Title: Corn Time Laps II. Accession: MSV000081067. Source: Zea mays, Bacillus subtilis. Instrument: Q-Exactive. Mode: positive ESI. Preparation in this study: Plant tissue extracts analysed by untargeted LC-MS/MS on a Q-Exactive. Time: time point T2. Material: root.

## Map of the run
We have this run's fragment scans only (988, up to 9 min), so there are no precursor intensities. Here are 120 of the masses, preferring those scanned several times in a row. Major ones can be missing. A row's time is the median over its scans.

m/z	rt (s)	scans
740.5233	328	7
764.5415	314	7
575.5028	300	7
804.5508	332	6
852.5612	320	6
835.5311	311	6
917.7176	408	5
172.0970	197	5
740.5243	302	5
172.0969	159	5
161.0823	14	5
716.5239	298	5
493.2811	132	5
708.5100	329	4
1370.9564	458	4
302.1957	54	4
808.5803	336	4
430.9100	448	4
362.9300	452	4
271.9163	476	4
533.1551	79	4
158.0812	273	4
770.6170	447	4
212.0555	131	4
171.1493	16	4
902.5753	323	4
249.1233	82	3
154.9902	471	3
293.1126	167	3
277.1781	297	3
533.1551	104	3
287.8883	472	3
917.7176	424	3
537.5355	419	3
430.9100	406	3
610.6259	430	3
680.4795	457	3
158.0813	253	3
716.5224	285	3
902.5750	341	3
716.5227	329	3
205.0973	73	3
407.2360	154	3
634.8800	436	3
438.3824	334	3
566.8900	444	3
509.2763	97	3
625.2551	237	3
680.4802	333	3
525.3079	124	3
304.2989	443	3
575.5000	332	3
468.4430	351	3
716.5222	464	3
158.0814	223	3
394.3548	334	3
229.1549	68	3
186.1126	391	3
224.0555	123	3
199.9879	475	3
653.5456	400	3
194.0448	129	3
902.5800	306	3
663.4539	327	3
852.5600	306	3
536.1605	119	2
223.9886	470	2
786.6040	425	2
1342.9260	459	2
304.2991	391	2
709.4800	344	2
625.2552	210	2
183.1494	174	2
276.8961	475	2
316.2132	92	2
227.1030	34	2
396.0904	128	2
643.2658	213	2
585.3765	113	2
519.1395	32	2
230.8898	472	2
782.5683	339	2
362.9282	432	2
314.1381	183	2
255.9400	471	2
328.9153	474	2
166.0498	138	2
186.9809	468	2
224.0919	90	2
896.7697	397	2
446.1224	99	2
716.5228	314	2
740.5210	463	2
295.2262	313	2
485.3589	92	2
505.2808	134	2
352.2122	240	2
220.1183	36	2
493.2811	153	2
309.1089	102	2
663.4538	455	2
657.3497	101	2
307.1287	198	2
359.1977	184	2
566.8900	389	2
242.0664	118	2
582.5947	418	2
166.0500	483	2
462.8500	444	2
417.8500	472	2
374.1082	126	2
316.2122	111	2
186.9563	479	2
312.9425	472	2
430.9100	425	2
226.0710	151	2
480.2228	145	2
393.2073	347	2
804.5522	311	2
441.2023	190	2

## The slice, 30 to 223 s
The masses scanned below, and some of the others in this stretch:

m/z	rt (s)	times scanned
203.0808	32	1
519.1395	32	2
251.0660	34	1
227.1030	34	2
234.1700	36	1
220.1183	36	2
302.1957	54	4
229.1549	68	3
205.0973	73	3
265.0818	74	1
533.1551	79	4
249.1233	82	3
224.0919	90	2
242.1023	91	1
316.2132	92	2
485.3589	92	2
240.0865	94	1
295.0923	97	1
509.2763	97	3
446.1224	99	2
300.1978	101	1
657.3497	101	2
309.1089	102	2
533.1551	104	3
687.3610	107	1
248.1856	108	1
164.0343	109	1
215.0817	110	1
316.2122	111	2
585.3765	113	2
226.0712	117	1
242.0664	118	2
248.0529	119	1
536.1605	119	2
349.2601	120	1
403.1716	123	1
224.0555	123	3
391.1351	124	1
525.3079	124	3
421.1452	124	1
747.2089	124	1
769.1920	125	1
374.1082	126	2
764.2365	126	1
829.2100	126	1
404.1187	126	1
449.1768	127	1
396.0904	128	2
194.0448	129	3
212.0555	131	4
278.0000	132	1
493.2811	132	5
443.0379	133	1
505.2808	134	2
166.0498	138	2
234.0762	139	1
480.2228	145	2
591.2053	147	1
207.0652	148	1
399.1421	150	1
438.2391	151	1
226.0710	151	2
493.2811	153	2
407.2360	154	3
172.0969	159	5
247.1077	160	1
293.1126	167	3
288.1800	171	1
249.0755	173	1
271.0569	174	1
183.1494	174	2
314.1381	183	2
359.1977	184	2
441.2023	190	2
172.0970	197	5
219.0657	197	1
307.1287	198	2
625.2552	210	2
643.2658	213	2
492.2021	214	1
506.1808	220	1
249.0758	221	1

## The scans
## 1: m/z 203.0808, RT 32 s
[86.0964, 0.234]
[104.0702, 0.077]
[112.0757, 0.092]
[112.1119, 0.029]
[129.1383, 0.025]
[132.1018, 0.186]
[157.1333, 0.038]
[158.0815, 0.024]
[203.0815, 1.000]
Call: Low-mass fragments fit 158.0815 C7H12NO3+.

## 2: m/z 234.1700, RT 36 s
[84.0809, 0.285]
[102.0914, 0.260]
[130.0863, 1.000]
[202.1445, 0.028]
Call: Ion formula C11H24NO4+; adduct and structure open. Class: Carboxylic acids and derivatives.
Peaks: m/z 84.0809 C5H10N+ loss of C6H14O4; m/z 102.0914 C5H12NO+ loss of C6H12O3; m/z 130.0863 C6H12NO2+ loss of C5H12O2

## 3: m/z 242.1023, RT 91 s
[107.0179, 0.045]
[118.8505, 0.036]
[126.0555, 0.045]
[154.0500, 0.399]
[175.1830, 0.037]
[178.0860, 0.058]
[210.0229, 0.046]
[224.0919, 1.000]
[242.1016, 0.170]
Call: Likely formula C11H15NO5 ([M+H]+, ion C11H16NO5+).
Peaks: m/z 126.0555 C6H8NO2+ loss of C5H8O3; m/z 154.0500 C7H8NO3+ loss of C4H8O2; m/z 178.0860 C10H12NO2+ loss of CH2O2 + H2O; m/z 224.0919 C11H14NO4+ loss of H2O; m/z 242.1016 C11H16NO5+ (precursor)

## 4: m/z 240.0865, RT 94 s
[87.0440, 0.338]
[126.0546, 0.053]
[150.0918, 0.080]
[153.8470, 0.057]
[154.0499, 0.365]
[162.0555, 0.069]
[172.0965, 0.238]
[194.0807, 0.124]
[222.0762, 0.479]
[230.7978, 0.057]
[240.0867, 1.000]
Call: Likely formula C11H13NO5 ([M+H]+, ion C11H14NO5+).
Peaks: m/z 87.0440 C4H7O2+ loss of C7H7NO3; m/z 126.0546 C6H8NO2+ loss of C5H6O3; m/z 150.0918 C9H12NO+ loss of C2H2O4; m/z 154.0499 C7H8NO3+ loss of C4H6O2; m/z 162.0555 C9H8NO2+ loss of C2H6O3; m/z 194.0807 C10H12NO3+ loss of CH2O2; m/z 222.0762 C11H12NO4+ loss of H2O; m/z 240.0867 C11H14NO5+ (precursor)

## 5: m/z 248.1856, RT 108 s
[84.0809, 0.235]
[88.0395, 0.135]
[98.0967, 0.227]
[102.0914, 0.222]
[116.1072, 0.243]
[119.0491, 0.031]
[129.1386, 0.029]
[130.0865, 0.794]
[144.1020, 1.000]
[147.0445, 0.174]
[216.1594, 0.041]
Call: Ion formula C12H26NO4+; adduct and structure open. Class: Carboxylic acids and derivatives.
Peaks: m/z 84.0809 C5H10N+ loss of C7H16O4; m/z 88.0395 C3H6NO2+ loss of C9H20O2; m/z 98.0967 C6H12N+ loss of C6H14O4; m/z 102.0914 C5H12NO+ loss of C7H14O3; m/z 116.1072 C6H14NO+ loss of C6H12O3; m/z 130.0865 C6H12NO2+ loss of C6H14O2; m/z 144.1020 C7H14NO2+ loss of C5H12O2; m/z 216.1594 C11H22NO3+ loss of CH4O

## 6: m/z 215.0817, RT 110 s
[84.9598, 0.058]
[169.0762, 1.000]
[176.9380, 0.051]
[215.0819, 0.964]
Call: Ion formula probably C12H11N2O2+.
Structure candidates for C12H10N2O2 [M+H]+, most likely first: 4,9-dihydro-3H-pyrido[3,4-b]indole-3-carboxylic acid, O=C(O)C1Cc2c([nH]c3ccccc23)C=N1, p=0.35; none of these, p=0.65
Peaks: m/z 169.0762 C11H9N2+ loss of CH2O2; m/z 215.0819 C12H11N2O2+ (precursor)

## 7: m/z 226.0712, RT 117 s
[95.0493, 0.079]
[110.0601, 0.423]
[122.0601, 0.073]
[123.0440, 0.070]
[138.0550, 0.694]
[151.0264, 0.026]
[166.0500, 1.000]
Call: [M+H]+ of C10H11NO5; best candidate, uncertain: HDMBOA, COc1ccc2c(c1)OC(O)C(=O)N2OC.
Structure candidates for C10H11NO5 [M+H]+, most likely first: HDMBOA, COc1ccc2c(c1)OC(O)C(=O)N2OC, p=0.66; COC(=O)C(=O)Nc1cc(OC)ccc1O (in silico), p=0.03; none of these, p=0.31
Peaks: m/z 95.0493 C6H7O+ loss of C4H5NO4; m/z 110.0601 C6H8NO+ loss of C4H4O4; m/z 122.0601 C7H8NO+ loss of C3H4O4; m/z 123.0440 C7H7O2+ loss of C3H5NO3; m/z 138.0550 C7H8NO2+ loss of C3H4O3; m/z 166.0500 C8H8NO3+ loss of C2H4O2

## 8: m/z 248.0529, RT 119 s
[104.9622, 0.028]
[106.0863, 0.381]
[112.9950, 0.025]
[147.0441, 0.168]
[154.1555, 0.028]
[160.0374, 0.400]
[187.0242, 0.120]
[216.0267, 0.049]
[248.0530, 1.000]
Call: Appears at about the same time as scan 7, and the two masses fit one molecule, C10H11NO5, as [M+H]+ there and [M+Na]+ here. So this ion is probably C10H11NNaO5+.
Peaks: m/z 147.0441 C9H7O2+ loss of CH4NNaO3; m/z 160.0374 C7H7NNaO2+ loss of C3H4O3; m/z 187.0242 C8H6NNaO3+•; m/z 216.0267 C9H7NNaO4+ loss of CH4O; m/z 248.0530 C10H11NNaO5+ (precursor)

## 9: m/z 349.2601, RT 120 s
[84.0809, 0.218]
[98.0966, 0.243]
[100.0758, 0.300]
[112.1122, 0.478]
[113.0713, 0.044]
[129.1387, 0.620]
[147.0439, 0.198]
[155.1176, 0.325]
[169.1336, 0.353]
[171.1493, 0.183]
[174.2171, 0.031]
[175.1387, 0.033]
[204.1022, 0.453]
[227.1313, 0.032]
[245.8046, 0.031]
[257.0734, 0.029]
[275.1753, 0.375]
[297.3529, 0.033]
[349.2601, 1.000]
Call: Ion formula probably C19H33N4O2+.
Structure candidates for C19H32N4O2 [M+H]+, most likely first: 8-(4-hydroxyphenyl)-1,5,9,13-tetrazacycloheptadecan-6-one, OC1=NCCCNCCCCNCCCNC(c2ccc(O)cc2)C1 (in silico), p=0.09; 8-(3-hydroxyphenyl)-1,5,9,13-tetrazacycloheptadecan-6-one, O=C1CC(c2cccc(O)c2)NCCCNCCCCNCCCN1, p=0.04; NCCCNCCCCNCCCNC(=O)C=Cc1ccc(O)cc1 (in silico), p=0.03; none of these, p=0.84
Peaks: m/z 84.0809 C5H10N+; m/z 98.0966 C6H12N+; m/z 100.0758 C5H10NO+; m/z 112.1122 C7H14N+; m/z 113.0713 C5H9N2O+; m/z 129.1387 C7H17N2+; m/z 147.0439 C9H7O2+; m/z 155.1176 C8H15N2O+ loss of C11H18N2O; m/z 169.1336 C9H17N2O+ loss of C10H16N2O; m/z 171.1493 C9H19N2O+ loss of C10H14N2O; m/z 204.1022 C12H14NO2+ loss of C7H19N3; m/z 275.1753 C16H23N2O2+ loss of C3H10N2; m/z 349.2601 C19H33N4O2+ (precursor)

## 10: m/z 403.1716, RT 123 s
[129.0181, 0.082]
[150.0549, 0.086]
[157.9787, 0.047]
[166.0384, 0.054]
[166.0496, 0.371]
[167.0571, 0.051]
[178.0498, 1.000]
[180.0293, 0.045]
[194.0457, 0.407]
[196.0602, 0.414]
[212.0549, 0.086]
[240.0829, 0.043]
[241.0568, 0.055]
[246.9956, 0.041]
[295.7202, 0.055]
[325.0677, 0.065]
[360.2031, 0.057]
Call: Formula candidates: C17H27N2O9+ 0.30.

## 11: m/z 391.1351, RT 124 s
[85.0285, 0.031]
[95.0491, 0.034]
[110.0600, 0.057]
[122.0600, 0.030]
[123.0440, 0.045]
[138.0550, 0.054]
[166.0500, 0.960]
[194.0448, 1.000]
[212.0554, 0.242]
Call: [M+NH4]+ of C15H19NO10; probably DIMBOA + O-Hex, COc1ccc2c(c1)OC(OC1OC(CO)C(O)C(O)C1O)C(=O)N2O or a near isomer. Class: Organooxygen compounds.
Peaks: m/z 110.0600 C6H8NO+; m/z 123.0440 C7H7O2+; m/z 138.0550 C7H8NO2+; m/z 166.0500 C8H8NO3+; m/z 194.0448 C9H8NO4+ loss of C6H15NO6; m/z 212.0554 C9H10NO5+ loss of C6H13NO5

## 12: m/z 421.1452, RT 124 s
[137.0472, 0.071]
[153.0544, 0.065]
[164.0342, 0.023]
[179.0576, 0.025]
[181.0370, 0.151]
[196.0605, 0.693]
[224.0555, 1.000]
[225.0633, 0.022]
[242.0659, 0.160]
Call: [M+NH4]+ of C16H21NO11; probably COc1ccc2c(c1OC)OC(OC1OC(CO)C(O)C(O)C1O)C(=O)N2O or a near isomer. Class: Organooxygen compounds.
Peaks: m/z 153.0544 C8H9O3+; m/z 181.0370 C8H7NO4+•; m/z 196.0605 C9H10NO4+; m/z 224.0555 C10H10NO5+ loss of C6H15NO6; m/z 242.0659 C10H12NO6+ loss of C6H13NO5

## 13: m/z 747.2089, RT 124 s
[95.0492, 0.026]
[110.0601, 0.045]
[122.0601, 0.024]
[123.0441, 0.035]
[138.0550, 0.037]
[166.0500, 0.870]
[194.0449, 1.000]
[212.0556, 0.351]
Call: Comes out with scan 11, and the two masses fit one molecule, C15H19NO10, as [M+NH4]+ there and [2M+H]+ here. That would make the ion C30H39N2O20+.
Peaks: m/z 110.0601 C6H8NO+; m/z 166.0500 C8H8NO3+; m/z 194.0449 C9H8NO4+; m/z 212.0556 C9H10NO5+

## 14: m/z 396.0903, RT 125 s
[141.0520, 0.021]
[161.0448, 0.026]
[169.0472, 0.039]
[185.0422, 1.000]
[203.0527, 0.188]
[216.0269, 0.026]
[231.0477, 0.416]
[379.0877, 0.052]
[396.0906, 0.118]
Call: Appears at about the same time as scan 11, and together they fit one molecule, C15H19NO10, as [M+NH4]+ there and [M+Na]+ here. [M+Na]+ of C15H19NO10; probably DIMBOA + O-Hex, COc1ccc2c(c1)OC(OC1OC(CO)C(O)C(O)C1O)C(=O)N2O or a near isomer.
Peaks: m/z 185.0422 C6H10NaO5+; m/z 203.0527 C6H12NaO6+ loss of C9H7NO4; m/z 231.0477 C7H12NaO7+ loss of C8H7NO3; m/z 396.0906 C15H19NNaO10+ (precursor)

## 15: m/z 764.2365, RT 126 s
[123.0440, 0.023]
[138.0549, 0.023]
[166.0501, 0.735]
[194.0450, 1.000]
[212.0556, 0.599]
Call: Appears at about the same time as scan 11, and together they fit one molecule, C15H19NO10, as [M+NH4]+ there and [2M+NH4]+ here. So this ion is probably C30H42N3O20+.
Peaks: m/z 166.0501 C8H8NO3+; m/z 194.0450 C9H8NO4+; m/z 212.0556 C9H10NO5+

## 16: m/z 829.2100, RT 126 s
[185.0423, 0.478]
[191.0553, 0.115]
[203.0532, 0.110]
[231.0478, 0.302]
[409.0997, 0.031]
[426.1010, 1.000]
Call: Appears at about the same time as scan 12, and together they fit one molecule, C16H21NO11, as [M+NH4]+ there and [2M+Na]+ here. That would make the ion C32H42N2NaO22+.
Peaks: m/z 185.0423 C6H10NaO5+; m/z 191.0553 C7H11O6+; m/z 203.0532 C6H12NaO6+; m/z 231.0478 C7H12NaO7+

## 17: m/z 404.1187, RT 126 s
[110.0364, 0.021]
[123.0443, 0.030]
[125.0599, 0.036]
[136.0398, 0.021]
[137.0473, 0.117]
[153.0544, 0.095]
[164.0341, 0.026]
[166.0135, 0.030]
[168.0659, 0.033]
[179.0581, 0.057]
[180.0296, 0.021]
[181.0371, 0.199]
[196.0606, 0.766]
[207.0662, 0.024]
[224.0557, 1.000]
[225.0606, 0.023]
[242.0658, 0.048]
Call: Appears at about the same time as scan 12, and together they fit one molecule, C16H21NO11, as [M+NH4]+ there and [M+H]+ here. [M+H]+ of C16H21NO11; a weak lead is COc1ccc2c(c1OC)OC(OC1OC(CO)C(O)C(O)C1O)C(=O)N2O or something close to it. Class: Organooxygen compounds.
Peaks: m/z 137.0473 C7H7NO2+•; m/z 153.0544 C8H9O3+; m/z 181.0371 C8H7NO4+•; m/z 196.0606 C9H10NO4+; m/z 224.0557 C10H10NO5+ loss of C6H12O6; m/z 242.0658 C10H12NO6+ loss of C6H10O5

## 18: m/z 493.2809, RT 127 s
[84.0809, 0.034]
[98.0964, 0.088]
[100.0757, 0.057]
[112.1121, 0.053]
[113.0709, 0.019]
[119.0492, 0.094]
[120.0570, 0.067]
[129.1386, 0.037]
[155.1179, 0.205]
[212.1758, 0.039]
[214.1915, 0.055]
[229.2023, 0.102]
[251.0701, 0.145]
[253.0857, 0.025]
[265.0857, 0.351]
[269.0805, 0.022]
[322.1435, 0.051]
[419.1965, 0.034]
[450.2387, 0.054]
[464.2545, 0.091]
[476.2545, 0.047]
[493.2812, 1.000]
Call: Ion formula C28H37N4O4+; adduct and structure open. Class: 2-arylbenzofuran flavonoids. Possibly formed in the source.
Peaks: m/z 84.0809 C5H10N+; m/z 98.0964 C6H12N+; m/z 100.0757 C5H10NO+; m/z 112.1121 C7H14N+; m/z 113.0709 C5H9N2O+; m/z 119.0492 C8H7O+; m/z 120.0570 C8H8O+•; m/z 129.1386 C7H17N2+; m/z 155.1179 C8H15N2O+; m/z 212.1758 C11H22N3O+; m/z 214.1915 C11H24N3O+; m/z 229.2023 C11H25N4O+; m/z 251.0701 C16H11O3+; m/z 253.0857 C16H13O3+; m/z 265.0857 C17H13O3+; m/z 269.0805 C16H13O4+; m/z 322.1435 C20H20NO3+ loss of C8H17N3O; m/z 419.1965 C25H27N2O4+ loss of C3H10N2; m/z 450.2387 C26H32N3O4+ loss of C2H5N; m/z 464.2545 C27H34N3O4+ loss of CH3N; m/z 476.2545 C28H34N3O4+ loss of NH3; m/z 493.2812 C28H37N4O4+ (precursor)

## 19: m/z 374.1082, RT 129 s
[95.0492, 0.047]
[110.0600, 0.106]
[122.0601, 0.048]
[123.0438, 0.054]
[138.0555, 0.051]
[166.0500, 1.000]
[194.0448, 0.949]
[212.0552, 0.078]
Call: Appears at about the same time as scan 11, and together they fit one molecule, C15H19NO10, as [M+NH4]+ there and [M+H]+ here. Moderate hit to DIMBOA + O-Hex, COc1ccc2c(c1)OC(OC1OC(CO)C(O)C(O)C1O)C(=O)N2O; C15H19NO10 as [M+H]+. The formula is firmer than the structure. Belongs to Organic oxygen compounds > Organooxygen compounds.
Peaks: m/z 95.0492 C6H7O+; m/z 110.0600 C6H8NO+; m/z 122.0601 C7H8NO+; m/z 138.0555 C7H8NO2+; m/z 166.0500 C8H8NO3+; m/z 194.0448 C9H8NO4+ loss of C6H12O6; m/z 212.0552 C9H10NO5+ loss of C6H10O5

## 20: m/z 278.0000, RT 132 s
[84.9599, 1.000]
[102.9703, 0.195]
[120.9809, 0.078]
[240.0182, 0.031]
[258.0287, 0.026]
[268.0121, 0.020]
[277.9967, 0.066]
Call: Reads as inorganic or metal-containing ion.

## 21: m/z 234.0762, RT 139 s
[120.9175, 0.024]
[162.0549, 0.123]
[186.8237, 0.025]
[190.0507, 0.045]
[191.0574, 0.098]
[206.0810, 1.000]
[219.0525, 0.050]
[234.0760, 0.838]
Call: Ion formula C12H12NO4+; adduct and structure open.
Peaks: m/z 162.0549 C9H8NO2+ loss of C3H4O2; m/z 190.0507 C10H8NO3+ loss of C2H4O; m/z 206.0810 C11H12NO3+ loss of CO; m/z 234.0760 C12H12NO4+ (precursor)

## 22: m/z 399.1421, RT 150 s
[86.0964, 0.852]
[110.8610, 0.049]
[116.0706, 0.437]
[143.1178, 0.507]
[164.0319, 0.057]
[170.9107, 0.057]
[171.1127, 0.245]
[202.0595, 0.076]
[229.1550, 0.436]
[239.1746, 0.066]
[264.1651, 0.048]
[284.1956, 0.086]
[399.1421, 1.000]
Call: Low-mass fragments fit 116.0706 C5H10NO2+, 86.0964 C5H12N+. Formula candidates: C17H23N2O9+ 0.09.

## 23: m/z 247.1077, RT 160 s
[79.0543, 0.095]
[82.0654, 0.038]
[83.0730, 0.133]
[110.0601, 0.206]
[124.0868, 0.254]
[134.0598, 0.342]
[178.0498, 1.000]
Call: Ion formula probably C13H15N2O3+.
Structure candidates for C13H14N2O3 [M+H]+, most likely first: COc1cc2c(cc1O)N=CC1CCCN1C2=O, p=0.10; COc1ccc2c(c1)C(=O)N1CCCC1C(=O)N2, p=0.05; none of these, p=0.85
Peaks: m/z 79.0543 C6H7+ loss of C7H8N2O3; m/z 110.0601 C6H8NO+ loss of C7H7NO2; m/z 134.0598 C8H8NO+ loss of C5H7NO2; m/z 178.0498 C9H8NO3+ loss of C4H7N

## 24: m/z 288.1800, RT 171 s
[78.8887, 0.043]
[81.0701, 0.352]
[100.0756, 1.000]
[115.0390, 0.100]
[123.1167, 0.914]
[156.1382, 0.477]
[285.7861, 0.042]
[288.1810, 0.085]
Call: Likely formula C14H25NO5 ([M+H]+, ion C14H26NO5+).
Structure candidates for C14H25NO5 [M+H]+, most likely first: COC(=O)CCC(=O)OC1CC(C)(C)N(O)C(C)(C)C1, p=0.08; CC1(C)CC(OC(=O)CCCC(=O)O)CC(C)(C)N1O (in silico), p=0.06; CC(CC(=O)O)C(=O)OC1CC(C)(C)N(O)C(C)(C)C1, p=0.05; none of these, p=0.81
Peaks: m/z 81.0701 C6H9+; m/z 100.0756 C5H10NO+ loss of C9H16O4; m/z 115.0390 C5H7O3+ loss of C9H19NO2; m/z 123.1167 C9H15+ loss of C5H11NO5; m/z 156.1382 C9H18NO+ loss of C5H8O4; m/z 288.1810 C14H26NO5+ (precursor)

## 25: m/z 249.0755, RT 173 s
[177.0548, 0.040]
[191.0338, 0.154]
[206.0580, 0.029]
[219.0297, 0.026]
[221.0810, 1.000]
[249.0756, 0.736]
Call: Ion formula C13H13O5+; adduct and structure open.
Peaks: m/z 191.0338 C10H7O4+ loss of C3H6O; m/z 221.0810 C12H13O4+ loss of CO; m/z 249.0756 C13H13O5+ (precursor)

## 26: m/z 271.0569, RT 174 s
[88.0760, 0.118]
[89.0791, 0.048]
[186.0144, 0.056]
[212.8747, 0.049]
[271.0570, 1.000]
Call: Ion formula C13H12NaO5+; adduct and structure open. Another ion of the same compound would help confirm this.

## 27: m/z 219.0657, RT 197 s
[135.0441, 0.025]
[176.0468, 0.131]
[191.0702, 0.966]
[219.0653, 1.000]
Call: Likely formula C12H10O4 ([M+H]+, ion C12H11O4+).
Structure candidates for C12H10O4 [M+H]+, most likely first: 4-hydroxy-7-methoxy-3-methylnaphthalene-1,2-dione, COc1ccc2c(c1)C(=O)C(=O)C(C)=C2O, p=0.09; 5-hydroxy-2-methoxy-7-methylnaphthalene-1,4-dione, COC1=CC(=O)c2c(O)cc(C)cc2C1=O, p=0.05; 8-Hydroxy-2-methoxy-6-methyl-1,4-naphthoquinone, COC1=CC(=O)c2cc(C)cc(O)c2C1=O, p=0.04; none of these, p=0.82
Peaks: m/z 176.0468 C10H8O3+•; m/z 191.0702 C11H11O3+ loss of CO; m/z 219.0653 C12H11O4+ (precursor)

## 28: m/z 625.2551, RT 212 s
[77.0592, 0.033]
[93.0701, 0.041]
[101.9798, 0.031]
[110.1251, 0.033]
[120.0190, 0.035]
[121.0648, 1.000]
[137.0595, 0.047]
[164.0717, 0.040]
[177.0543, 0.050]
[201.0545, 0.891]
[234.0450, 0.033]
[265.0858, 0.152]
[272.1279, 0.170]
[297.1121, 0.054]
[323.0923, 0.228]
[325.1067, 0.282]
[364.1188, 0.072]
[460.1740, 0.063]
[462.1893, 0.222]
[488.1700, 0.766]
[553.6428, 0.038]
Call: Likely formula C36H36N2O8 ([M+H]+, ion C36H37N2O8+).
Structure candidates for C36H36N2O8 [M+H]+, most likely first: Cannabisin D, COc1cc(C2c3cc(O)c(OC)cc3C=C(C(=O)NCCc3ccc(O)cc3)C2C(=O)NCCc2ccc(O)cc2)ccc1O, p=0.10; Grossamide or its isomer, COc1cc(C2Oc3c(OC)cc(C=CC(=O)NCCc4ccc(O)cc4)cc3C2C(=O)NCCc2ccc(O)cc2)ccc1O, p=0.09; Heliotropamide, COc1cc(C=C2C(=O)N(CCc3ccc(O)cc3)C(c3ccc(O)c(OC)c3)C2C(=O)NCCc2ccc(O)cc2)ccc1O, p=0.05; COc1cc(C=C(C(=O)NCCc2ccc(O)cc2)C(=Cc2ccc(O)c(OC)c2)C(=O)NCCc2ccc(O)cc2)ccc1O, p=0.05; COc1cc(C2c3cc(O)c(OC)cc3C(=CC(=O)NCCc3ccc(O)cc3)C2C(=O)NCCc2ccc(O)cc2)ccc1O, p=0.05; none of these, p=0.66
Peaks: m/z 93.0701 C7H9+; m/z 121.0648 C8H9O+; m/z 137.0595 C8H9O2+; m/z 177.0543 C10H9O3+; m/z 201.0545 C12H9O3+; m/z 265.0858 C17H13O3+; m/z 272.1279 C16H18NO3+; m/z 297.1121 C18H17O4+; m/z 323.0923 C19H15O5+; m/z 325.1067 C19H17O5+; m/z 364.1188 C21H18NO5+; m/z 460.1740 C27H26NO6+ loss of C9H11NO2; m/z 462.1893 C27H28NO6+ loss of C9H9NO2; m/z 488.1700 C28H26NO7+ loss of C8H11NO

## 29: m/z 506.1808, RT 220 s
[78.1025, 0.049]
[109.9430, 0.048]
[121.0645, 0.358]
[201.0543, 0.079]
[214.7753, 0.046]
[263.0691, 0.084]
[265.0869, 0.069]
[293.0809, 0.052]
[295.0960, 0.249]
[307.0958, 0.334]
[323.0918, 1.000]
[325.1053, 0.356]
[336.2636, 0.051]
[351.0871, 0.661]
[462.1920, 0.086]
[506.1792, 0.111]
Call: Ion formula C28H28NO8+; adduct and structure open.
Peaks: m/z 121.0645 C8H9O+; m/z 201.0543 C12H9O3+; m/z 263.0691 C17H11O3+; m/z 265.0869 C17H13O3+; m/z 293.0809 C18H13O4+; m/z 295.0960 C18H15O4+; m/z 307.0958 C19H15O4+ loss of C9H13NO4; m/z 323.0918 C19H15O5+ loss of C9H13NO3; m/z 325.1053 C19H17O5+ loss of C9H11NO3; m/z 351.0871 C20H15O6+ loss of C8H13NO2; m/z 462.1920 C27H28NO6+ loss of CO2; m/z 506.1792 C28H28NO8+ (precursor)

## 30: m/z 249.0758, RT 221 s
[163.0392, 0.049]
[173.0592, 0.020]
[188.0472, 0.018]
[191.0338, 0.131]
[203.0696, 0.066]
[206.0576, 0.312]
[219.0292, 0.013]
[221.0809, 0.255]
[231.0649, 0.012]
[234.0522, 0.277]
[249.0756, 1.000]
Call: Likely formula C13H12O5 ([M+H]+, ion C13H13O5+).
Peaks: m/z 163.0392 C9H7O3+ loss of C4H6O2; m/z 173.0592 C11H9O2+ loss of C2H4O3; m/z 191.0338 C10H7O4+ loss of C3H6O; m/z 203.0696 C12H11O3+ loss of CH2O2; m/z 206.0576 C11H10O4+•; m/z 219.0292 C11H7O5+ loss of C2H6; m/z 221.0809 C12H13O4+ loss of CO; m/z 234.0522 C12H10O5+•; m/z 249.0756 C13H13O5+ (precursor)

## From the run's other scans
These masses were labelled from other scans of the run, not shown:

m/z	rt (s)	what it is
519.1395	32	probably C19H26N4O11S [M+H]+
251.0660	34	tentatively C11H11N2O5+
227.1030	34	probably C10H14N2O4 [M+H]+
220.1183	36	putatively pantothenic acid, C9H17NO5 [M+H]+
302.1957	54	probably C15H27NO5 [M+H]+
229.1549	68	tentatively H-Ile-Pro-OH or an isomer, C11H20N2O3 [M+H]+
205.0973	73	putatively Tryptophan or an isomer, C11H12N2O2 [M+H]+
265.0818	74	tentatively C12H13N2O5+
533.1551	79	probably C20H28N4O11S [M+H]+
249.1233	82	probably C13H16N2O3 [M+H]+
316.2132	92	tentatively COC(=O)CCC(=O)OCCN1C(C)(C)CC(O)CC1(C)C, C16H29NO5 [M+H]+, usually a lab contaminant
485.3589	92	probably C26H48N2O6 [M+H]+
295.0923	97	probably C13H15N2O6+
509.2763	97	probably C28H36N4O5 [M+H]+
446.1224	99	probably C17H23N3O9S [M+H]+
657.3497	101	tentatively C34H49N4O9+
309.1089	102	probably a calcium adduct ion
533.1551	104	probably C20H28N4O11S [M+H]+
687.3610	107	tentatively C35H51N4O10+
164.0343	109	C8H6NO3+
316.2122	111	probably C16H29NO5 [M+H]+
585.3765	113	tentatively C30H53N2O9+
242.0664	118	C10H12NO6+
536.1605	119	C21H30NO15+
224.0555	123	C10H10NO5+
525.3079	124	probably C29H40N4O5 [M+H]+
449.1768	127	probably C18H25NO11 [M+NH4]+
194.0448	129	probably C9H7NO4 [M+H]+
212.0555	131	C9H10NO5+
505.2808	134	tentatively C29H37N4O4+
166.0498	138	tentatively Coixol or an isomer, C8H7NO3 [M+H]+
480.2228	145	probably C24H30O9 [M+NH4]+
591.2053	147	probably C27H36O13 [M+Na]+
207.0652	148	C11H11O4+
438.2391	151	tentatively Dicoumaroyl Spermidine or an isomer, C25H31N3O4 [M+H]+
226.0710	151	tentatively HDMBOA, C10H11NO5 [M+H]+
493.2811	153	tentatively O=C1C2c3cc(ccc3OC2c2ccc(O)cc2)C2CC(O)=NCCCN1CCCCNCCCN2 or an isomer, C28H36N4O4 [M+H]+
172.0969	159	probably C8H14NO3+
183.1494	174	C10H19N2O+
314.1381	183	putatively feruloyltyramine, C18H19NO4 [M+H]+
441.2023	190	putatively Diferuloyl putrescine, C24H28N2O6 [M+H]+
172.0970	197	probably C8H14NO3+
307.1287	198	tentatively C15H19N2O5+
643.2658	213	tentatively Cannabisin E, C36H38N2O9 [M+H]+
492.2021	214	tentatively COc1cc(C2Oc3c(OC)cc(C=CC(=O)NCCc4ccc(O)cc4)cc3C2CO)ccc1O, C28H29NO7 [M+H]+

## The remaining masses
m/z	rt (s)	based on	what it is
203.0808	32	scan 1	no label
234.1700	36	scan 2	C11H24NO4+
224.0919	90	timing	probably [M+H-H2O]+ of the molecule that gives 242.1023 (C11H15NO5)
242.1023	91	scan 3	probably C11H15NO5 [M+H]+
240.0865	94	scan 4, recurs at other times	probably C11H13NO5 [M+H]+ (perhaps background, or a peak's tail)
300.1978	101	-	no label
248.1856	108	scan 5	C12H26NO4+
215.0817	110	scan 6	tentatively C12H11N2O2+
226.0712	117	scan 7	tentatively HDMBOA, C10H11NO5 [M+H]+
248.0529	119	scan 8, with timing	probably [M+Na]+ of the molecule that gives 226.0712 (tentatively HDMBOA)
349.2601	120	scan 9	tentatively C19H33N4O2+
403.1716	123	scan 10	no label
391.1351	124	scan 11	likely DIMBOA + O-Hex or an isomer, C15H19NO10 [M+NH4]+
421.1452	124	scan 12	likely COc1ccc2c(c1OC)OC(OC1OC(CO)C(O)C(O)C1O)C(=O)N2O or an isomer, C16H21NO11 [M+NH4]+
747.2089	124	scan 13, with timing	probably [2M+H]+ of the molecule that gives 391.1351 (likely DIMBOA + O-Hex or an isomer)
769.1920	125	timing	probably [2M+Na]+ of the molecule that gives 391.1351 (likely DIMBOA + O-Hex or an isomer)
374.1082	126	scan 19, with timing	probably [M+H]+ of the molecule that gives 391.1351 (likely DIMBOA + O-Hex or an isomer)
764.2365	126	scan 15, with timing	probably [2M+NH4]+ of the molecule that gives 391.1351 (likely DIMBOA + O-Hex or an isomer)
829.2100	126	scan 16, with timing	probably [2M+Na]+ of the molecule that gives 421.1452 (C16H21NO11)
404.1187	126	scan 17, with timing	probably [M+H]+ of the molecule that gives 421.1452 (C16H21NO11)
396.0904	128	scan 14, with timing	probably [M+Na]+ of the molecule that gives 391.1351 (likely DIMBOA + O-Hex or an isomer)
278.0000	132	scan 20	probably an inorganic or metal-containing ion
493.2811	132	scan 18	C28H37N4O4+
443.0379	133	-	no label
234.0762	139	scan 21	C12H12NO4+
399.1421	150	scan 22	no label
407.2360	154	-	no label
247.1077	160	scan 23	tentatively C13H15N2O3+
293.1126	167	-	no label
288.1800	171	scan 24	probably C14H25NO5 [M+H]+
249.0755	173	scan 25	C13H13O5+
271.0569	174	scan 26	probably C13H12NaO5+
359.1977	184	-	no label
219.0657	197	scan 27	probably C12H10O4 [M+H]+
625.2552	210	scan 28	probably C36H36N2O8 [M+H]+
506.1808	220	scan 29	C28H28NO8+
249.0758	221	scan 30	probably C13H12O5 [M+H]+

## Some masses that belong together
- At 91 s, 2 masses probably come from one molecule, C11H15NO5: 242.1023 [M+H]+ and 224.0919 [M+H-H2O]+.
- At 117 s, 2 masses probably come from one molecule, tentatively HDMBOA (C10H11NO5): 226.0712 [M+H]+ and 248.0529 [M+Na]+.
- At 124 s, 6 masses probably come from one molecule, likely DIMBOA + O-Hex or an isomer (C15H19NO10): 391.1351 [M+NH4]+, 374.1082 [M+H]+, 396.0904 [M+Na]+, 747.2089 [2M+H]+, 769.1920 [2M+Na]+ and 764.2365 [2M+NH4]+.
- At 124 s, 3 masses probably come from one molecule, likely COc1ccc2c(c1OC)OC(OC1OC(CO)C(O)C(O)C1O)C(=O)N2O or an isomer (C16H21NO11): 421.1452 [M+NH4]+, 404.1187 [M+H]+ and 829.2100 [2M+Na]+.